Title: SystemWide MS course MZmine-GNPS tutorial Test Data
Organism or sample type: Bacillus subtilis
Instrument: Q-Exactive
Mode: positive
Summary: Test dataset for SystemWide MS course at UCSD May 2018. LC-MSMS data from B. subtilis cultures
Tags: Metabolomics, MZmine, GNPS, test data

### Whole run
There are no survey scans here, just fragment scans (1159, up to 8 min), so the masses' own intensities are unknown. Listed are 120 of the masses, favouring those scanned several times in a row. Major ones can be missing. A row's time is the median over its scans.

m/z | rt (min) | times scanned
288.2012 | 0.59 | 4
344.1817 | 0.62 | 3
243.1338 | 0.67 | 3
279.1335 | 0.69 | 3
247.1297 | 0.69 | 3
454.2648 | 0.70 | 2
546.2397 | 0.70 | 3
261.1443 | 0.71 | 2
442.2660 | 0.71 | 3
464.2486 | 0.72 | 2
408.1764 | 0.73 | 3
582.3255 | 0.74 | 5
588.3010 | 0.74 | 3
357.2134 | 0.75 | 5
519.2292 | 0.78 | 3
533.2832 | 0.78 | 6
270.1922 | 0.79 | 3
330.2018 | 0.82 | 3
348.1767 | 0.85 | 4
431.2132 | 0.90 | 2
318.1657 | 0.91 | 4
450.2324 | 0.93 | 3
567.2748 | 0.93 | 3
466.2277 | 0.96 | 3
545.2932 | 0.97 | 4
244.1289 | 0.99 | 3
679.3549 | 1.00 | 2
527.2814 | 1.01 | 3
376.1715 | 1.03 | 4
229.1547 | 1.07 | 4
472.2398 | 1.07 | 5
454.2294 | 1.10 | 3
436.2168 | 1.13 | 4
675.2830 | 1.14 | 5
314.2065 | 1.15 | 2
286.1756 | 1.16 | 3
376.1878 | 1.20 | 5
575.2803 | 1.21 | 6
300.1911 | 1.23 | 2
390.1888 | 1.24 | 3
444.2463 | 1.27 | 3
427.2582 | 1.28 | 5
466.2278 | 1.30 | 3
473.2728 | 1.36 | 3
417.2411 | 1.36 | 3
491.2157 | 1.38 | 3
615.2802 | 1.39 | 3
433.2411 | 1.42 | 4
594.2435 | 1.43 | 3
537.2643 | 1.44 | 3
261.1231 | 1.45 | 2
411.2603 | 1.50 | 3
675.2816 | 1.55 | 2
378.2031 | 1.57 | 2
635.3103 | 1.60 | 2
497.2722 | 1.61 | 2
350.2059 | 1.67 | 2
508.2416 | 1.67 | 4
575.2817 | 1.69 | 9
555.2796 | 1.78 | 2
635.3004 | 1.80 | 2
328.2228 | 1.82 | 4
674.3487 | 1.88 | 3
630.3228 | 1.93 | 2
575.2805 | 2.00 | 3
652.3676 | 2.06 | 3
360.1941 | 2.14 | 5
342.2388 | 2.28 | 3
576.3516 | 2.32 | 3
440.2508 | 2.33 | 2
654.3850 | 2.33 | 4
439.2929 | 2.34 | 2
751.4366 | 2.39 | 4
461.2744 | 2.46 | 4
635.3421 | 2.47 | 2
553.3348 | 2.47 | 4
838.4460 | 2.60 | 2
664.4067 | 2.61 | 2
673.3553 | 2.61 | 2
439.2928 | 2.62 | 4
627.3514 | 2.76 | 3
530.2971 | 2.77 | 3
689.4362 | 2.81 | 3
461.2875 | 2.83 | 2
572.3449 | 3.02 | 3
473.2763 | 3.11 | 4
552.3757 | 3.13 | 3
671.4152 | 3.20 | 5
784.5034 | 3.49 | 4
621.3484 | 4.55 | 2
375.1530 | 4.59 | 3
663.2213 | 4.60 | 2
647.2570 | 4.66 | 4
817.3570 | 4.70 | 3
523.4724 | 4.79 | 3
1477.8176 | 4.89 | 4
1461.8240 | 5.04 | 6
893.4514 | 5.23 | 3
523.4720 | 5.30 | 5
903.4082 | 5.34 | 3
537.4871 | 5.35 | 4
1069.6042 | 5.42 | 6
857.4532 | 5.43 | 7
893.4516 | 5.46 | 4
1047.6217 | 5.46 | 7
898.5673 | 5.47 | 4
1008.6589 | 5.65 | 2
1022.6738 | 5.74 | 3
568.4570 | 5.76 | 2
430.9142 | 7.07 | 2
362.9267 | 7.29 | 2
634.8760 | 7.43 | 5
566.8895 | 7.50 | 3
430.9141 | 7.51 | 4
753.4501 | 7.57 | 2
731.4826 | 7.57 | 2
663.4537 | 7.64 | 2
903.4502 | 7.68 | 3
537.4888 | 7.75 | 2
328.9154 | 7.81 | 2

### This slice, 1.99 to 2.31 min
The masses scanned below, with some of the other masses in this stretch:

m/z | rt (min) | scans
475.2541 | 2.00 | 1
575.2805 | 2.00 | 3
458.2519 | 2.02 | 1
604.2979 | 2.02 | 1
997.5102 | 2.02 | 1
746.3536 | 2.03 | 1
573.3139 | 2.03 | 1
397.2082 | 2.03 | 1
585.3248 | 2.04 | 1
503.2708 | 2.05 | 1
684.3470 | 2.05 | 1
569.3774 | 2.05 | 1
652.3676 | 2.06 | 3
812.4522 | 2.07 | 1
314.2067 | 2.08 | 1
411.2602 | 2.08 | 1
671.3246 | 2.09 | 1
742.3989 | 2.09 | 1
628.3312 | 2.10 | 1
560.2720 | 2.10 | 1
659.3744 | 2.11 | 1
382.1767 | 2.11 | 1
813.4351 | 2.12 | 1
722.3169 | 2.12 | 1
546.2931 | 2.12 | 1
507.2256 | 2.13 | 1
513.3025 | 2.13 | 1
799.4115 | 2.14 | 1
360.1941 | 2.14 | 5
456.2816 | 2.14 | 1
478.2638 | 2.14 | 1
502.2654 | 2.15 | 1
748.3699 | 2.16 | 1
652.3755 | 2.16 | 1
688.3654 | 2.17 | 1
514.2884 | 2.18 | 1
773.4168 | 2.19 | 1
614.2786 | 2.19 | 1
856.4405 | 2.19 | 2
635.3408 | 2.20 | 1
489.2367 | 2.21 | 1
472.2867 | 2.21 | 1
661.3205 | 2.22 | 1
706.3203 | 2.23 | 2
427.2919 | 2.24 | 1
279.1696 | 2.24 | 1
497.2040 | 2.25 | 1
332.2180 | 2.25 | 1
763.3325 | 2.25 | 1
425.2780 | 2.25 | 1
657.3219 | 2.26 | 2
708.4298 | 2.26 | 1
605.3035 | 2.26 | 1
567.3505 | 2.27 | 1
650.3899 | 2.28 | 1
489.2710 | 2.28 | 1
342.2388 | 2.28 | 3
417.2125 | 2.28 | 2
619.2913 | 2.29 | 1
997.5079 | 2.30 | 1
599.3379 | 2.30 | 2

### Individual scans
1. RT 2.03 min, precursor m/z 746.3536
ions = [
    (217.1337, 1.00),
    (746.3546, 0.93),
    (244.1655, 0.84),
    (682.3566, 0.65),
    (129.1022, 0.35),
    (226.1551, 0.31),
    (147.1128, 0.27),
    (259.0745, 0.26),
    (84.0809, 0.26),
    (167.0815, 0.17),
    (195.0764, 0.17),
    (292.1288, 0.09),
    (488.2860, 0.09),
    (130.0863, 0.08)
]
C35H52N7O9S+; most likely C35H51N7O9S as [M+H]+. No structure assigned. Estimated probability 0.96.
Structure candidates for C35H51N7O9S [M+H]+, most likely first: 0.21 CS(=O)CCC(NC(=O)C1CCC(=O)N1)C(=O)N1CCCC1C(=O)NC(Cc1ccccc1)C(=O)N1CCCC1C(=O)NC(CCCCN)C(=O)O (in silico) | 0.79 not listed
Peaks: m/z 84.0809 C5H10N+ | m/z 129.1022 C6H13N2O+ | m/z 130.0863 C6H12NO2+ | m/z 147.1128 C6H15N2O2+ | m/z 167.0815 C8H11N2O2+ | m/z 195.0764 C9H11N2O3+ | m/z 217.1337 C13H17N2O+ | m/z 226.1551 C11H20N3O2+ | m/z 244.1655 C11H22N3O3+ | m/z 292.1288 C14H18N3O4+ | m/z 746.3546 C35H52N7O9S+ precursor

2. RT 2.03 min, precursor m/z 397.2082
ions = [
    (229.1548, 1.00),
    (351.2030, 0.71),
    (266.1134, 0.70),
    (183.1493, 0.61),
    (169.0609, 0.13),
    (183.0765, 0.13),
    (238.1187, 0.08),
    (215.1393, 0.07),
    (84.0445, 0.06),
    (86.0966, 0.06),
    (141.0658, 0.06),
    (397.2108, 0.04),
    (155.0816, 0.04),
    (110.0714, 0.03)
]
C18H29N4O6+; most likely C18H28N4O6 as [M+H]+. No structure assigned. Estimated probability 0.96.
Structure candidates for C18H28N4O6 [M+H]+, most likely first: 0.18 CCC(C)C(NC(=O)C1CCCN1C(=O)CNC(=O)C1CCC(=O)N1)C(=O)O (in silico) | 0.05 CC(C)CC(NC(=O)C1CCCN1C(=O)CNC(=O)C1CCC(=O)N1)C(=O)O (in silico) | 0.77 not listed
Peaks: m/z 84.0445 C4H6NO+ | m/z 86.0966 C5H12N+ | m/z 141.0658 C6H9N2O2+ | m/z 169.0609 C7H9N2O3+ | m/z 183.0765 C8H11N2O3+ | m/z 183.1493 C10H19N2O+ | m/z 215.1393 C10H19N2O3+ | m/z 229.1548 C11H21N2O3+ | m/z 238.1187 C11H16N3O3+ | m/z 266.1134 C12H16N3O4+ | m/z 351.2030 C17H27N4O4+ | m/z 397.2108 C18H29N4O6+ precursor

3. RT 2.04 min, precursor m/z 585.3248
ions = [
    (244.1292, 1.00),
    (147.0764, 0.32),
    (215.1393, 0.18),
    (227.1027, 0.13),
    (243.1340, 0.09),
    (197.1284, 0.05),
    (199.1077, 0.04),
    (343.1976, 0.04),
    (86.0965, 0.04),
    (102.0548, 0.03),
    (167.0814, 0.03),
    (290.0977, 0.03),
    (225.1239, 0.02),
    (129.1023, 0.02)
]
C26H45N6O9+; most likely C26H44N6O9 as [M+H]+. No structure assigned. Estimated probability 0.99.
Peaks: m/z 147.0764 C5H11N2O3+ | m/z 197.1284 C10H17N2O2+ | m/z 199.1077 C9H15N2O3+ | m/z 215.1393 C10H19N2O3+ | m/z 227.1027 C10H15N2O4+ | m/z 243.1340 C11H19N2O4+ | m/z 244.1292 C10H18N3O4+

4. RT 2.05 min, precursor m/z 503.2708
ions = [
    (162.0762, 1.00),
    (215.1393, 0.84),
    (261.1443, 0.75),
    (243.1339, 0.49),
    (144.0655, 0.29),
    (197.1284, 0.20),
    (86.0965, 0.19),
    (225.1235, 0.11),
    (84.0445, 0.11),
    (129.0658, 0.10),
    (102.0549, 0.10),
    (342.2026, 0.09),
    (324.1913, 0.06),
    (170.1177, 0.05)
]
C22H39N4O9+; most likely C22H38N4O9 as [M+H]+. No structure assigned. Estimated probability 0.98.
Peaks: m/z 84.0445 C4H6NO+ | m/z 86.0965 C5H12N+ | m/z 102.0549 C4H8NO2+ | m/z 129.0658 C5H9N2O2+ | m/z 144.0655 C6H10NO3+ | m/z 162.0762 C6H12NO4+ | m/z 170.1177 C9H16NO2+ | m/z 197.1284 C10H17N2O2+ | m/z 215.1393 C10H19N2O3+ | m/z 225.1235 C11H17N2O3+ | m/z 243.1339 C11H19N2O4+ | m/z 261.1443 C11H21N2O5+ | m/z 324.1913 C16H26N3O4+ | m/z 342.2026 C16H28N3O5+

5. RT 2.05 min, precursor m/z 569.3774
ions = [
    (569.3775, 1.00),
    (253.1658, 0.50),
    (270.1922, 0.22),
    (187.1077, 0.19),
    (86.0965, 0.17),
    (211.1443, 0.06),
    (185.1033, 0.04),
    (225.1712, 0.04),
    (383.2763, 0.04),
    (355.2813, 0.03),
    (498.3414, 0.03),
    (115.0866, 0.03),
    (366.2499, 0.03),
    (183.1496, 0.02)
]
C26H49N8O6+; most likely C26H48N8O6 as [M+H]+. No structure assigned. Estimated probability 1.00.
Peaks: m/z 86.0965 C5H12N+ | m/z 115.0866 C5H11N2O+ | m/z 183.1496 C10H19N2O+ | m/z 185.1033 C7H13N4O2+ | m/z 187.1077 C8H15N2O3+ | m/z 211.1443 C11H19N2O2+ | m/z 225.1712 C11H21N4O+ | m/z 270.1922 C12H24N5O2+ | m/z 355.2813 C17H35N6O2+ | m/z 366.2499 C18H32N5O3+ | m/z 383.2763 C18H35N6O3+ | m/z 498.3414 C23H44N7O5+ | m/z 569.3775 C26H49N8O6+ precursor

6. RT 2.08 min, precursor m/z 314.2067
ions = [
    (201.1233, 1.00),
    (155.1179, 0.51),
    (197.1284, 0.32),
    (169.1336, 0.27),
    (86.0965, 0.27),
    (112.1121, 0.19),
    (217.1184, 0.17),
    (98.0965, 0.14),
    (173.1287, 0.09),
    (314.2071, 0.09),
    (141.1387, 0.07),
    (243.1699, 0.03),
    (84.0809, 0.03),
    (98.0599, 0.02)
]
Ion formula C15H28N3O4+; adduct and structure open. Estimated probability 0.99.
Peaks: m/z 86.0965 C5H12N+ | m/z 98.0965 C6H12N+ | m/z 112.1121 C7H14N+ | m/z 141.1387 C8H17N2+ | m/z 155.1179 C8H15N2O+ | m/z 169.1336 C9H17N2O+ | m/z 173.1287 C8H17N2O2+ | m/z 197.1284 C10H17N2O2+ | m/z 201.1233 C9H17N2O3+ | m/z 217.1184 C9H17N2O4+ | m/z 314.2071 C15H28N3O4+ precursor

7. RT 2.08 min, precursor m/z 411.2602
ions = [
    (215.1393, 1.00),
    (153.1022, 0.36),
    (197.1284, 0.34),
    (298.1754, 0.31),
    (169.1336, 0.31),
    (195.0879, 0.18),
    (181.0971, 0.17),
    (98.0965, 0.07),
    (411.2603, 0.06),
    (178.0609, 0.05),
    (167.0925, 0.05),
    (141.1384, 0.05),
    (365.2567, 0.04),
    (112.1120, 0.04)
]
C20H35N4O5+; most likely C20H34N4O5 as [M+H]+. No structure assigned. Estimated probability 0.94.
Peaks: m/z 98.0965 C6H12N+ | m/z 112.1120 C7H14N+ | m/z 141.1384 C8H17N2+ | m/z 153.1022 C8H13N2O+ | m/z 167.0925 C7H11N4O+ | m/z 169.1336 C9H17N2O+ | m/z 178.0609 C8H8N3O2+ | m/z 181.0971 C9H13N2O2+ | m/z 195.0879 C8H11N4O2+ | m/z 197.1284 C10H17N2O2+ | m/z 215.1393 C10H19N2O3+ | m/z 298.1754 C14H24N3O4+ | m/z 365.2567 C19H33N4O3+ | m/z 411.2603 C20H35N4O5+ precursor

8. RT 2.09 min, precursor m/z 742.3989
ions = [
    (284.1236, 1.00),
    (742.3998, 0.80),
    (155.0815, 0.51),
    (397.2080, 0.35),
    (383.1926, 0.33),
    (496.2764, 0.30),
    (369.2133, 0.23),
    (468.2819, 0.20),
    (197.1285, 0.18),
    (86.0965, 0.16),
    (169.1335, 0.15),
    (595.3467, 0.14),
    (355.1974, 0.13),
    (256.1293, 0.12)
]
Tentatively CCC(C)C(NC(=O)C(CCC(=O)O)NC(=O)CNC(=O)C1CCCN1C(=O)C(N)C(C)C)C(=O)NC(C(=O)NC(CCC(=O)O)C(=O)O)C(C)C or a related isomer (C33H55N7O12, [M+H]+). Estimated probability 0.55.
Peaks: m/z 86.0965 C5H12N+ | m/z 155.0815 C7H11N2O2+ | m/z 169.1335 C9H17N2O+ | m/z 197.1285 C10H17N2O2+ | m/z 256.1293 C11H18N3O4+ | m/z 284.1236 C12H18N3O5+ | m/z 742.3998 C33H56N7O12+ precursor

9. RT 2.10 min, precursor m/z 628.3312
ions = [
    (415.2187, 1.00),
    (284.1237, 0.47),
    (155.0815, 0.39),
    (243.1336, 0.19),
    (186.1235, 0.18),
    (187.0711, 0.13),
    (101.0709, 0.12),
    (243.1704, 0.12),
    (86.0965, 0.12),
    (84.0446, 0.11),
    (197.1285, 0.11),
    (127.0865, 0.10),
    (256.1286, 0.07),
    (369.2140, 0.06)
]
C27H46N7O10+; most likely C27H45N7O10 as [M+H]+. No structure assigned. Estimated probability 0.87. Likely class: Carboxylic acids and derivatives.
Peaks: m/z 84.0446 C4H6NO+ | m/z 86.0965 C5H12N+ | m/z 101.0709 C4H9N2O+ | m/z 127.0865 C6H11N2O+ | m/z 155.0815 C7H11N2O2+ | m/z 186.1235 C8H16N3O2+ | m/z 187.0711 C7H11N2O4+ | m/z 197.1285 C10H17N2O2+ | m/z 243.1336 C11H19N2O4+ | m/z 243.1704 C12H23N2O3+ | m/z 256.1286 C11H18N3O4+ | m/z 284.1237 C12H18N3O5+ | m/z 369.2140 C17H29N4O5+ | m/z 415.2187 C18H31N4O7+

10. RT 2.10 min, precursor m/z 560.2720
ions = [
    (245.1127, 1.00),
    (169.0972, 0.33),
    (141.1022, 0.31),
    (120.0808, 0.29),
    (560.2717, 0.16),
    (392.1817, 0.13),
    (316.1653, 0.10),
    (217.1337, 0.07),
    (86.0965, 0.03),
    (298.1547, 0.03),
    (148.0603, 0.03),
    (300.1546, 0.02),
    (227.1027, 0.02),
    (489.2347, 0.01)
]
[M+H]+ of C27H37N5O8; probably CC(N)C(=O)N1CCCC1C(=O)NC(Cc1ccccc1)C(=O)N1CCCC1C(=O)NC(CCC(=O)O)C(=O)O or a near isomer. Estimated probability 0.77.
Peaks: m/z 120.0808 C8H10N+ | m/z 141.1022 C7H13N2O+ | m/z 169.0972 C8H13N2O2+ | m/z 217.1337 C13H17N2O+ | m/z 245.1127 C10H17N2O5+ | m/z 316.1653 C17H22N3O3+ | m/z 392.1817 C19H26N3O6+ | m/z 560.2717 C27H38N5O8+ precursor

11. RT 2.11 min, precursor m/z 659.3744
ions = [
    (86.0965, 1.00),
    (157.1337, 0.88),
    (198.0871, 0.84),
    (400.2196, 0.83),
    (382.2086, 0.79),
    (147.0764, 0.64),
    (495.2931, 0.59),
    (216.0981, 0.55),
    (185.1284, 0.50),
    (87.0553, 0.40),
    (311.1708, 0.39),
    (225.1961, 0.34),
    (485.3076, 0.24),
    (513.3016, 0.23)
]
Low-mass fragments fit 157.1337 C8H17N2O+, 147.0764 C5H11N2O3+, 87.0553 C3H7N2O+, 86.0965 C5H12N+. No formula scored well. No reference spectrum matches.

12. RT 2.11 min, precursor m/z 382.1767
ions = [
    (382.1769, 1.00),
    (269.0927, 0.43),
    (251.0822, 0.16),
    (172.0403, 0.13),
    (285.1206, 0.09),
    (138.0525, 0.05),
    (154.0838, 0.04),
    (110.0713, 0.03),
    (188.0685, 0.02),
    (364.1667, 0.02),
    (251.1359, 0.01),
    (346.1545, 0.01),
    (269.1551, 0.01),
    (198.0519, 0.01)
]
Tentatively Ile-Pro-Met, CCC(C)C(N)C(=O)N1CCCC1C(=O)NC(CCSC)C(=O)O or a related isomer (C16H29N3O4S, [M+Na]+). Another ion of the same compound would help confirm this. Estimated probability 0.51.
Peaks: m/z 110.0713 C5H8N3+ | m/z 138.0525 C5H9NNaO2+ | m/z 154.0838 C6H13NNaO2+ | m/z 188.0685 C9H11NNaO2+ | m/z 251.0822 C10H16N2NaO2S+ | m/z 269.0927 C10H18N2NaO3S+ | m/z 364.1667 C16H27N3NaO3S+ | m/z 382.1769 C16H29N3NaO4S+ precursor

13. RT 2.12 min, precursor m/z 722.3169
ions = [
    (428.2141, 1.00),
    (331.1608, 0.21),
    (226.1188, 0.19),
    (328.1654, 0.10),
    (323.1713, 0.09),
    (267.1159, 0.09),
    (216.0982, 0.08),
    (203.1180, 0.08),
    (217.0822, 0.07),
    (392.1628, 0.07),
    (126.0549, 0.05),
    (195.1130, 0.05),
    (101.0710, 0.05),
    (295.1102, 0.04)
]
Ion formula probably C32H48N7O10S+. Estimated probability 0.67.
Structure candidates for C32H47N7O10S [M+H]+, most likely first: 0.10 CS(=O)CCC(N)C(=O)NC(Cc1ccccc1)C(=O)N1CCCC1C(=O)N1CCCC1C(=O)NC(CCC(N)=O)C(=O)NC(CO)C(=O)O (in silico) | 0.90 not listed
Peaks: m/z 101.0710 C4H9N2O+ | m/z 126.0549 C6H8NO2+ | m/z 195.1130 C10H15N2O2+ | m/z 203.1180 C12H15N2O+ | m/z 216.0982 C8H14N3O4+ | m/z 217.0822 C8H13N2O5+ | m/z 226.1188 C10H16N3O3+ | m/z 428.2141 C18H30N5O7+

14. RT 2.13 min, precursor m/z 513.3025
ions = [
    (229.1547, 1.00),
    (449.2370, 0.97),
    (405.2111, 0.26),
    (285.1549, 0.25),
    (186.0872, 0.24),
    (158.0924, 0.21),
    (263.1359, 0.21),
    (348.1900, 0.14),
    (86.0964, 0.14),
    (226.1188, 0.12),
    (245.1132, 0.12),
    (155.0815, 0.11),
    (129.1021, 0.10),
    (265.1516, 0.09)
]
Ion formula probably C23H41N6O7+. The call may need more than this one scan. Estimated probability 0.65.
Peaks: m/z 86.0964 C5H12N+ | m/z 129.1021 C6H13N2O+ | m/z 155.0815 C7H11N2O2+ | m/z 158.0924 C6H12N3O2+ | m/z 186.0872 C7H12N3O3+ | m/z 226.1188 C10H16N3O3+ | m/z 229.1547 C11H21N2O3+ | m/z 245.1132 C10H17N2O5+ | m/z 263.1359 C9H19N4O5+ | m/z 265.1516 C9H21N4O5+ | m/z 285.1549 C12H21N4O4+ | m/z 405.2111 C15H29N6O7+

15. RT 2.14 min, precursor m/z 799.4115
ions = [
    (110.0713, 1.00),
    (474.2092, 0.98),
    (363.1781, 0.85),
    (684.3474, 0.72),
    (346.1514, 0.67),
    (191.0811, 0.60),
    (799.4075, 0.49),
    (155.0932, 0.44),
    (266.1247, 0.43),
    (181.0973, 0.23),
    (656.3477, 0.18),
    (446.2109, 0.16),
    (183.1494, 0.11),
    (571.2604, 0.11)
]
Low-mass fragments fit 110.0713 C5H8N3+. No formula scored well. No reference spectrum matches.

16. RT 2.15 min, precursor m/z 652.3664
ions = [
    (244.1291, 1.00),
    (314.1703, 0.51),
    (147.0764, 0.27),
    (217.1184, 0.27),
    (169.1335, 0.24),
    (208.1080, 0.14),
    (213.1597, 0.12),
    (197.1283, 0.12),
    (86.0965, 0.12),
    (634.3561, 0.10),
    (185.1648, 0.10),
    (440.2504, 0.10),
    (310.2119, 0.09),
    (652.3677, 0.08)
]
C30H50N7O9+; most likely C30H49N7O9 as [M+H]+. No structure assigned. Estimated probability 0.89.
Peaks: m/z 86.0965 C5H12N+ | m/z 147.0764 C5H11N2O3+ | m/z 169.1335 C9H17N2O+ | m/z 185.1648 C10H21N2O+ | m/z 197.1283 C10H17N2O2+ | m/z 208.1080 C10H14N3O2+ | m/z 213.1597 C11H21N2O2+ | m/z 217.1184 C9H17N2O4+ | m/z 244.1291 C10H18N3O4+ | m/z 310.2119 C16H28N3O3+ | m/z 314.1703 C14H24N3O5+ | m/z 440.2504 C20H34N5O6+ | m/z 634.3561 C30H48N7O8+ | m/z 652.3677 C30H50N7O9+ precursor

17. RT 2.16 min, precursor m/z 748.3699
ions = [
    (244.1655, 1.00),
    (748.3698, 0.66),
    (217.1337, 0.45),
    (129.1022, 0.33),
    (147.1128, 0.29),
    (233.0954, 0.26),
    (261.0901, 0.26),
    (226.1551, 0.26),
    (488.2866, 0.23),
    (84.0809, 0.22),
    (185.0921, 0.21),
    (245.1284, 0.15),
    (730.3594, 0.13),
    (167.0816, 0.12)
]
[M+H]+ of C35H53N7O9S; probably CSCCC(NC(=O)C(N)CCC(=O)O)C(=O)N1CCCC1C(=O)NC(Cc1ccccc1)C(=O)N1CCCC1C(=O)NC(CCCCN)C(=O)O or a near isomer. Estimated probability 0.78.
Peaks: m/z 84.0809 C5H10N+ | m/z 129.1022 C6H13N2O+ | m/z 147.1128 C6H15N2O2+ | m/z 167.0816 C8H11N2O2+ | m/z 185.0921 C8H13N2O3+ | m/z 217.1337 C13H17N2O+ | m/z 226.1551 C11H20N3O2+ | m/z 244.1655 C11H22N3O3+ | m/z 245.1284 C14H17N2O2+ | m/z 730.3594 C35H52N7O8S+ | m/z 748.3698 C35H54N7O9S+ precursor

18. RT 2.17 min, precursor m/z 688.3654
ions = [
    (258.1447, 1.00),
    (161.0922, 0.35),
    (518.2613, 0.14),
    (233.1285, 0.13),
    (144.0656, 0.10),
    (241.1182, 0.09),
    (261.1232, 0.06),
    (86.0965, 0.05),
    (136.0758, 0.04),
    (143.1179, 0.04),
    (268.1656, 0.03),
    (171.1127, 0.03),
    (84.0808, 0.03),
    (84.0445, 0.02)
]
Low-mass fragments fit 161.0922 C6H13N2O3+, 144.0656 C6H10NO3+. No formula scored well. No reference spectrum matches.

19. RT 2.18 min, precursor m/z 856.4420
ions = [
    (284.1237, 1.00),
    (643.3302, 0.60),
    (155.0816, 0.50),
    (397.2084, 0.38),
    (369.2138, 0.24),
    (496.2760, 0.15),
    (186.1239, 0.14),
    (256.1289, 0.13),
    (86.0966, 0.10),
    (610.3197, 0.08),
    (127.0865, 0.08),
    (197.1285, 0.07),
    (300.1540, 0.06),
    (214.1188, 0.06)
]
C37H62N9O14+; most likely C37H61N9O14 as [M+H]+. No structure assigned. Estimated probability 0.81. Likely class: Carboxylic acids and derivatives.
Peaks: m/z 86.0966 C5H12N+ | m/z 127.0865 C6H11N2O+ | m/z 155.0816 C7H11N2O2+ | m/z 186.1239 C8H16N3O2+ | m/z 197.1285 C10H17N2O2+ | m/z 214.1188 C9H16N3O3+ | m/z 256.1289 C11H18N3O4+ | m/z 284.1237 C12H18N3O5+

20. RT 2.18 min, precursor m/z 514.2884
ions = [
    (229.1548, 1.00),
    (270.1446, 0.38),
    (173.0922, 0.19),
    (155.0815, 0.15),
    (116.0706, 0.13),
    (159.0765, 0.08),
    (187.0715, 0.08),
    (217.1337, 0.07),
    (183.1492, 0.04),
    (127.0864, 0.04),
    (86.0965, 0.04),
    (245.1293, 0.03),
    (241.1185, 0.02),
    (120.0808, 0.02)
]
Ion formula probably C23H40N5O8+. Estimated probability 0.67.
Peaks: m/z 116.0706 C5H10NO2+ | m/z 155.0815 C7H11N2O2+ | m/z 159.0765 C6H11N2O3+ | m/z 173.0922 C7H13N2O3+ | m/z 183.1492 C10H19N2O+ | m/z 187.0715 C7H11N2O4+ | m/z 217.1337 C13H17N2O+ | m/z 229.1548 C11H21N2O3+ | m/z 270.1446 C12H20N3O4+

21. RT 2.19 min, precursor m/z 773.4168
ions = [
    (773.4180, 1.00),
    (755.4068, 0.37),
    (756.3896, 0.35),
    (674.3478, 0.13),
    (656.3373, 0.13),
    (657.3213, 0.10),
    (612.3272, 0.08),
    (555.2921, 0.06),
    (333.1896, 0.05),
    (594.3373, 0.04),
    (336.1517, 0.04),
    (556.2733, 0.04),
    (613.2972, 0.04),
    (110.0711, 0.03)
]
Mass differences fit NH3 to 756.3896, H2O to 755.4068. Low-mass fragments fit 110.0711 C5H8N3+. No formula scored well. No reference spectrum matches.

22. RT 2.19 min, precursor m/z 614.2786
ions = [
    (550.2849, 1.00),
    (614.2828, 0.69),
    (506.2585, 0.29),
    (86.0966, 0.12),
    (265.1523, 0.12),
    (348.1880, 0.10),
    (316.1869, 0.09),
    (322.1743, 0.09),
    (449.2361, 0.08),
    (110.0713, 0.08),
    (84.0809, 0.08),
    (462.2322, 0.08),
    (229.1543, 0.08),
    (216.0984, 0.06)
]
Ion formula probably C28H41N5NaO9+. Another ion of the same compound would help confirm this.

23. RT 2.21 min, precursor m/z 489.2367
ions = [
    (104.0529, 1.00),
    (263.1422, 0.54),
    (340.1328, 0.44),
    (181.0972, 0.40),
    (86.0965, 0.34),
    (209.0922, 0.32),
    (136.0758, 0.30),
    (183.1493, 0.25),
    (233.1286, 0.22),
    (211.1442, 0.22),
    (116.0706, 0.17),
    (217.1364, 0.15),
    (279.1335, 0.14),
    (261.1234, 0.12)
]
C21H37N4O7S+; most likely C21H36N4O7S as [M+H]+. No structure assigned. Estimated probability 0.77.
Peaks: m/z 86.0965 C5H12N+ | m/z 104.0529 C4H10NS+ | m/z 116.0706 C5H10NO2+ | m/z 136.0758 C8H10NO+ | m/z 181.0972 C9H13N2O2+ | m/z 183.1493 C10H19N2O+ | m/z 209.0922 C10H13N2O3+ | m/z 211.1442 C11H19N2O2+ | m/z 217.1364 C10H21N2OS+ | m/z 233.1286 C13H17N2O2+ | m/z 261.1234 C14H17N2O3+ | m/z 279.1335 C14H19N2O4+ | m/z 340.1328 C15H22N3O4S+

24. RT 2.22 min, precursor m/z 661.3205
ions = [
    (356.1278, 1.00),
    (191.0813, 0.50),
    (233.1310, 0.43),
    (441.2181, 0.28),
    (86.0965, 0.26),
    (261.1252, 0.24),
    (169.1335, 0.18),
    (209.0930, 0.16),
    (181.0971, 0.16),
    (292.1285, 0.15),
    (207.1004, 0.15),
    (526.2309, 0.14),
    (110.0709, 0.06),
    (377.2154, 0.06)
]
Low-mass fragments fit 110.0709 C5H8N3+, 86.0965 C5H12N+. No formula scored well. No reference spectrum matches.

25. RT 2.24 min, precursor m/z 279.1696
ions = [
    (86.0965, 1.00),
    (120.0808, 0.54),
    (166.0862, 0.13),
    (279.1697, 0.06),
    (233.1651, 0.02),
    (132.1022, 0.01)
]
Tentatively H-Leu-Phe-OH, CC(C)CC(N)C(=O)NC(Cc1ccccc1)C(=O)O or a related isomer (C15H22N2O3, [M+H]+). Estimated probability 0.53.
Peaks: m/z 86.0965 C5H12N+ | m/z 120.0808 C8H10N+ | m/z 166.0862 C9H12NO2+ | m/z 279.1697 C15H23N2O3+ precursor

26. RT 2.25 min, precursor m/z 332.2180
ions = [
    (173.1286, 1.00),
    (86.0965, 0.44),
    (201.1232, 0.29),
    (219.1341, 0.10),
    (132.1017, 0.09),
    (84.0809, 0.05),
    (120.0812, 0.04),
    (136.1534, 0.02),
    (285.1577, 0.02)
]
C15H30N3O5+; most likely C15H29N3O5 as [M+H]+. No structure assigned. Estimated probability 0.97.
Structure candidates for C15H29N3O5 [M+H]+, most likely first: 0.16 Ser-Ile-Ile, CCC(C)C(NC(=O)C(NC(=O)C(N)CO)C(C)CC)C(=O)O | 0.10 Ser-Ile-Leu, CCC(C)C(NC(=O)C(N)CO)C(=O)NC(CC(C)C)C(=O)O | 0.04 Ser-Leu-Leu, CC(C)CC(NC(=O)C(CC(C)C)NC(=O)C(N)CO)C(=O)O | 0.04 Ser-Leu-Ile, CCC(C)C(NC(=O)C(CC(C)C)NC(=O)C(N)CO)C(=O)O | 0.66 not listed
Peaks: m/z 84.0809 C5H10N+ | m/z 86.0965 C5H12N+ | m/z 132.1017 C6H14NO2+ | m/z 173.1286 C8H17N2O2+ | m/z 201.1232 C9H17N2O3+ | m/z 219.1341 C9H19N2O4+

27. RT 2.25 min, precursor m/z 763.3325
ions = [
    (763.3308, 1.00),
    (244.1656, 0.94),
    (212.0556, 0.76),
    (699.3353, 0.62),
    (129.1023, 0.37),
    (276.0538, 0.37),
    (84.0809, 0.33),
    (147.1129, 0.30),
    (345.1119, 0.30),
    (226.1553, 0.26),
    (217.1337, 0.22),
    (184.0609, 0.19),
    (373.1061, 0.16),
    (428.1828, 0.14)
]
Ion formula probably C35H51N6O11S+. Estimated probability 0.67.
Peaks: m/z 84.0809 C5H10N+ | m/z 129.1023 C6H13N2O+ | m/z 147.1129 C6H15N2O2+ | m/z 212.0556 C9H10NO5+ | m/z 217.1337 C13H17N2O+ | m/z 226.1553 C11H20N3O2+ | m/z 244.1656 C11H22N3O3+ | m/z 276.0538 C10H14NO6S+ | m/z 763.3308 C35H51N6O11S+ precursor

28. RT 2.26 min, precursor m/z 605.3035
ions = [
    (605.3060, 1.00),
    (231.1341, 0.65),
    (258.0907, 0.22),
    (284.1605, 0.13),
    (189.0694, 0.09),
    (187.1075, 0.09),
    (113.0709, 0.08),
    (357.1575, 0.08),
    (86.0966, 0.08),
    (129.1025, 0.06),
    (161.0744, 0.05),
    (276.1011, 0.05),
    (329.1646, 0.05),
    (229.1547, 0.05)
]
Low-mass fragments fit 129.1025 C6H13N2O+, 113.0709 C5H9N2O+, 86.0966 C5H12N+. No formula scored well. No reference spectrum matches.

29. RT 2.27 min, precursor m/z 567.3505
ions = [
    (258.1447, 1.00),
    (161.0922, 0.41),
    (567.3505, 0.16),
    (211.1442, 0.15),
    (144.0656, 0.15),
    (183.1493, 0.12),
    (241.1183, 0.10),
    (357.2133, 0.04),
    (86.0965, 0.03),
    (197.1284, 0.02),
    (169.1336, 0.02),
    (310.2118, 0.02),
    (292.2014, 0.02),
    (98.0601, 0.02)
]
Low-mass fragments fit 161.0922 C6H13N2O3+, 144.0656 C6H10NO3+. Candidate ion formulas, none certain: C27H47N6O7+ 0.21. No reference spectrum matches.

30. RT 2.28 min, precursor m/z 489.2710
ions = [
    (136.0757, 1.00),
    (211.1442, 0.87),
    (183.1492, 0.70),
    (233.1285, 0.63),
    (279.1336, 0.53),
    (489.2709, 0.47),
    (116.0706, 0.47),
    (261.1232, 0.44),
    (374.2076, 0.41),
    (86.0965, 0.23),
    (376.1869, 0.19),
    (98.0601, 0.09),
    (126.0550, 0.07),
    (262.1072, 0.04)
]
Tentatively CC(C)CC(N)C(=O)N1CCCC1C(=O)NC(Cc1ccc(O)cc1)C(=O)N1CCCC1C(=O)O or a related isomer (C25H36N4O6, [M+H]+). Estimated probability 0.52.
Structure candidates for C25H36N4O6 [M+H]+, most likely first: 0.34 CC(C)CC(N)C(=O)N1CCCC1C(=O)NC(Cc1ccc(O)cc1)C(=O)N1CCCC1C(=O)O | 0.06 CCC(C)C(N)C(=O)N1CCCC1C(=O)NC(Cc1ccc(O)cc1)C(=O)N1CCCC1C(=O)O (in silico) | 0.60 not listed
Peaks: m/z 86.0965 C5H12N+ | m/z 98.0601 C5H8NO+ | m/z 116.0706 C5H10NO2+ | m/z 126.0550 C6H8NO2+ | m/z 136.0757 C8H10NO+ | m/z 183.1492 C10H19N2O+ | m/z 211.1442 C11H19N2O2+ | m/z 233.1285 C13H17N2O2+ | m/z 261.1232 C14H17N2O3+ | m/z 279.1336 C14H19N2O4+ | m/z 374.2076 C20H28N3O4+ | m/z 376.1869 C19H26N3O5+ | m/z 489.2709 C25H37N4O6+ precursor

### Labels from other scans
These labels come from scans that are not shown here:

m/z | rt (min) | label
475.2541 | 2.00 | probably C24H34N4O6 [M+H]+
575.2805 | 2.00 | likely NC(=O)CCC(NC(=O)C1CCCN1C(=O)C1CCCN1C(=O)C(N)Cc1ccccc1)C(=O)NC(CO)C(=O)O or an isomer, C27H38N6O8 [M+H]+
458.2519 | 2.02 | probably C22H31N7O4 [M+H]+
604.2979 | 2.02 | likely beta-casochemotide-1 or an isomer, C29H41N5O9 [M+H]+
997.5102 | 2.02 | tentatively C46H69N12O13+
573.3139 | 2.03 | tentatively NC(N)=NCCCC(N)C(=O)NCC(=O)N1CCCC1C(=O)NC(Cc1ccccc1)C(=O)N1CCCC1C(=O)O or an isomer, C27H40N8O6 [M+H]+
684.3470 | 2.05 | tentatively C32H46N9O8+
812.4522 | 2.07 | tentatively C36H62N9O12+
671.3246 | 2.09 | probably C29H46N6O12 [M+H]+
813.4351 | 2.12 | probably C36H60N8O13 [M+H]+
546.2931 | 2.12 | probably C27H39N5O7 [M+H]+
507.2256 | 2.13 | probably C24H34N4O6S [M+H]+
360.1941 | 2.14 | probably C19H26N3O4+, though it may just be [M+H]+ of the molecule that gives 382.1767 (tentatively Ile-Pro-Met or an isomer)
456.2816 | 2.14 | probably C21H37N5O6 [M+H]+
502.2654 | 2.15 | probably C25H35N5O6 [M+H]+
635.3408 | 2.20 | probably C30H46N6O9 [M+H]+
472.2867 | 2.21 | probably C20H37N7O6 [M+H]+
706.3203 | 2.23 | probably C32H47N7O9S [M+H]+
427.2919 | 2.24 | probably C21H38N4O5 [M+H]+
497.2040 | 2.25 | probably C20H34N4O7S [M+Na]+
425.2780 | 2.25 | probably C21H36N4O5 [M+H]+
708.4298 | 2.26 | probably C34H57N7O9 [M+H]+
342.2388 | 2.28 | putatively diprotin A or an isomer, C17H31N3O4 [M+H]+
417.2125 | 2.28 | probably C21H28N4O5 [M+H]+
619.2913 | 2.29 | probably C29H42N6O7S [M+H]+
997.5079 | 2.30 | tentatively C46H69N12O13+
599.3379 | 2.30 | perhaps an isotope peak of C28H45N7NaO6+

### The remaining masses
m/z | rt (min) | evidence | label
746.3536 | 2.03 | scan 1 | probably C35H51N7O9S [M+H]+
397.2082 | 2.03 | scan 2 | probably C18H28N4O6 [M+H]+
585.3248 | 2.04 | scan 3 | probably C26H44N6O9 [M+H]+
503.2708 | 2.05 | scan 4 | probably C22H38N4O9 [M+H]+
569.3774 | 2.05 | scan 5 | probably C26H48N8O6 [M+H]+
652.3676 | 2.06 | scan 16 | probably C30H49N7O9 [M+H]+
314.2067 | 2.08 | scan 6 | C15H28N3O4+
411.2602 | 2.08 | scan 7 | probably C20H34N4O5 [M+H]+
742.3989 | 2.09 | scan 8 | tentatively CCC(C)C(NC(=O)C(CCC(=O)O)NC(=O)CNC(=O)C1CCCN1C(=O)C(N)C(C)C)C(=O)NC(C(=O)NC(CCC(=O)O)C(=O)O)C(C)C or an isomer, C33H55N7O12 [M+H]+
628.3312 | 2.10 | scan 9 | probably C27H45N7O10 [M+H]+
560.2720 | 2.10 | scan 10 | likely CC(N)C(=O)N1CCCC1C(=O)NC(Cc1ccccc1)C(=O)N1CCCC1C(=O)NC(CCC(=O)O)C(=O)O or an isomer, C27H37N5O8 [M+H]+
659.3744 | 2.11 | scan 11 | not assigned
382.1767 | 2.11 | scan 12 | tentatively Ile-Pro-Met or an isomer, C16H29N3O4S [M+Na]+
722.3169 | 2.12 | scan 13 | tentatively C32H48N7O10S+
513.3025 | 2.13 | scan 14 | tentatively C23H41N6O7+
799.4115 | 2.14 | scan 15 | not assigned
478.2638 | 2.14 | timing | probably [M+Na]+ of the molecule that gives 456.2816 (C21H37N5O6)
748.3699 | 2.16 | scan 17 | likely CSCCC(NC(=O)C(N)CCC(=O)O)C(=O)N1CCCC1C(=O)NC(Cc1ccccc1)C(=O)N1CCCC1C(=O)NC(CCCCN)C(=O)O or an isomer, C35H53N7O9S [M+H]+
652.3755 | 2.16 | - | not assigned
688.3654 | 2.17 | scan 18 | not assigned
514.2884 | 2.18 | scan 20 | tentatively C23H40N5O8+
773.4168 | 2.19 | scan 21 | not assigned
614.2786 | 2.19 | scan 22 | tentatively C28H41N5NaO9+
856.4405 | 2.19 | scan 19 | probably C37H61N9O14 [M+H]+
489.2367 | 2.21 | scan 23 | probably C21H36N4O7S [M+H]+
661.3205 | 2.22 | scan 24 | not assigned
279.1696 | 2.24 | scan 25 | tentatively H-Leu-Phe-OH or an isomer, C15H22N2O3 [M+H]+
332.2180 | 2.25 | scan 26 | probably C15H29N3O5 [M+H]+
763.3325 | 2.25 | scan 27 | tentatively C35H51N6O11S+
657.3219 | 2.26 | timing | probably [M+Na]+ of the molecule that gives 635.3408 (C30H46N6O9)
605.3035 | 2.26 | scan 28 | not assigned
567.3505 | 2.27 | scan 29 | not assigned
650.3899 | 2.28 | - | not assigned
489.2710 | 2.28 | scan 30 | tentatively CC(C)CC(N)C(=O)N1CCCC1C(=O)NC(Cc1ccc(O)cc1)C(=O)N1CCCC1C(=O)O or an isomer, C25H36N4O6 [M+H]+

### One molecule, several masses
- At 2.14 min, 2 masses probably come from one molecule, C21H37N5O6: 456.2816 [M+H]+ and 478.2638 [M+Na]+.
- At 2.20 min, 2 masses probably come from one molecule, C30H46N6O9: 635.3408 [M+H]+ and 657.3219 [M+Na]+.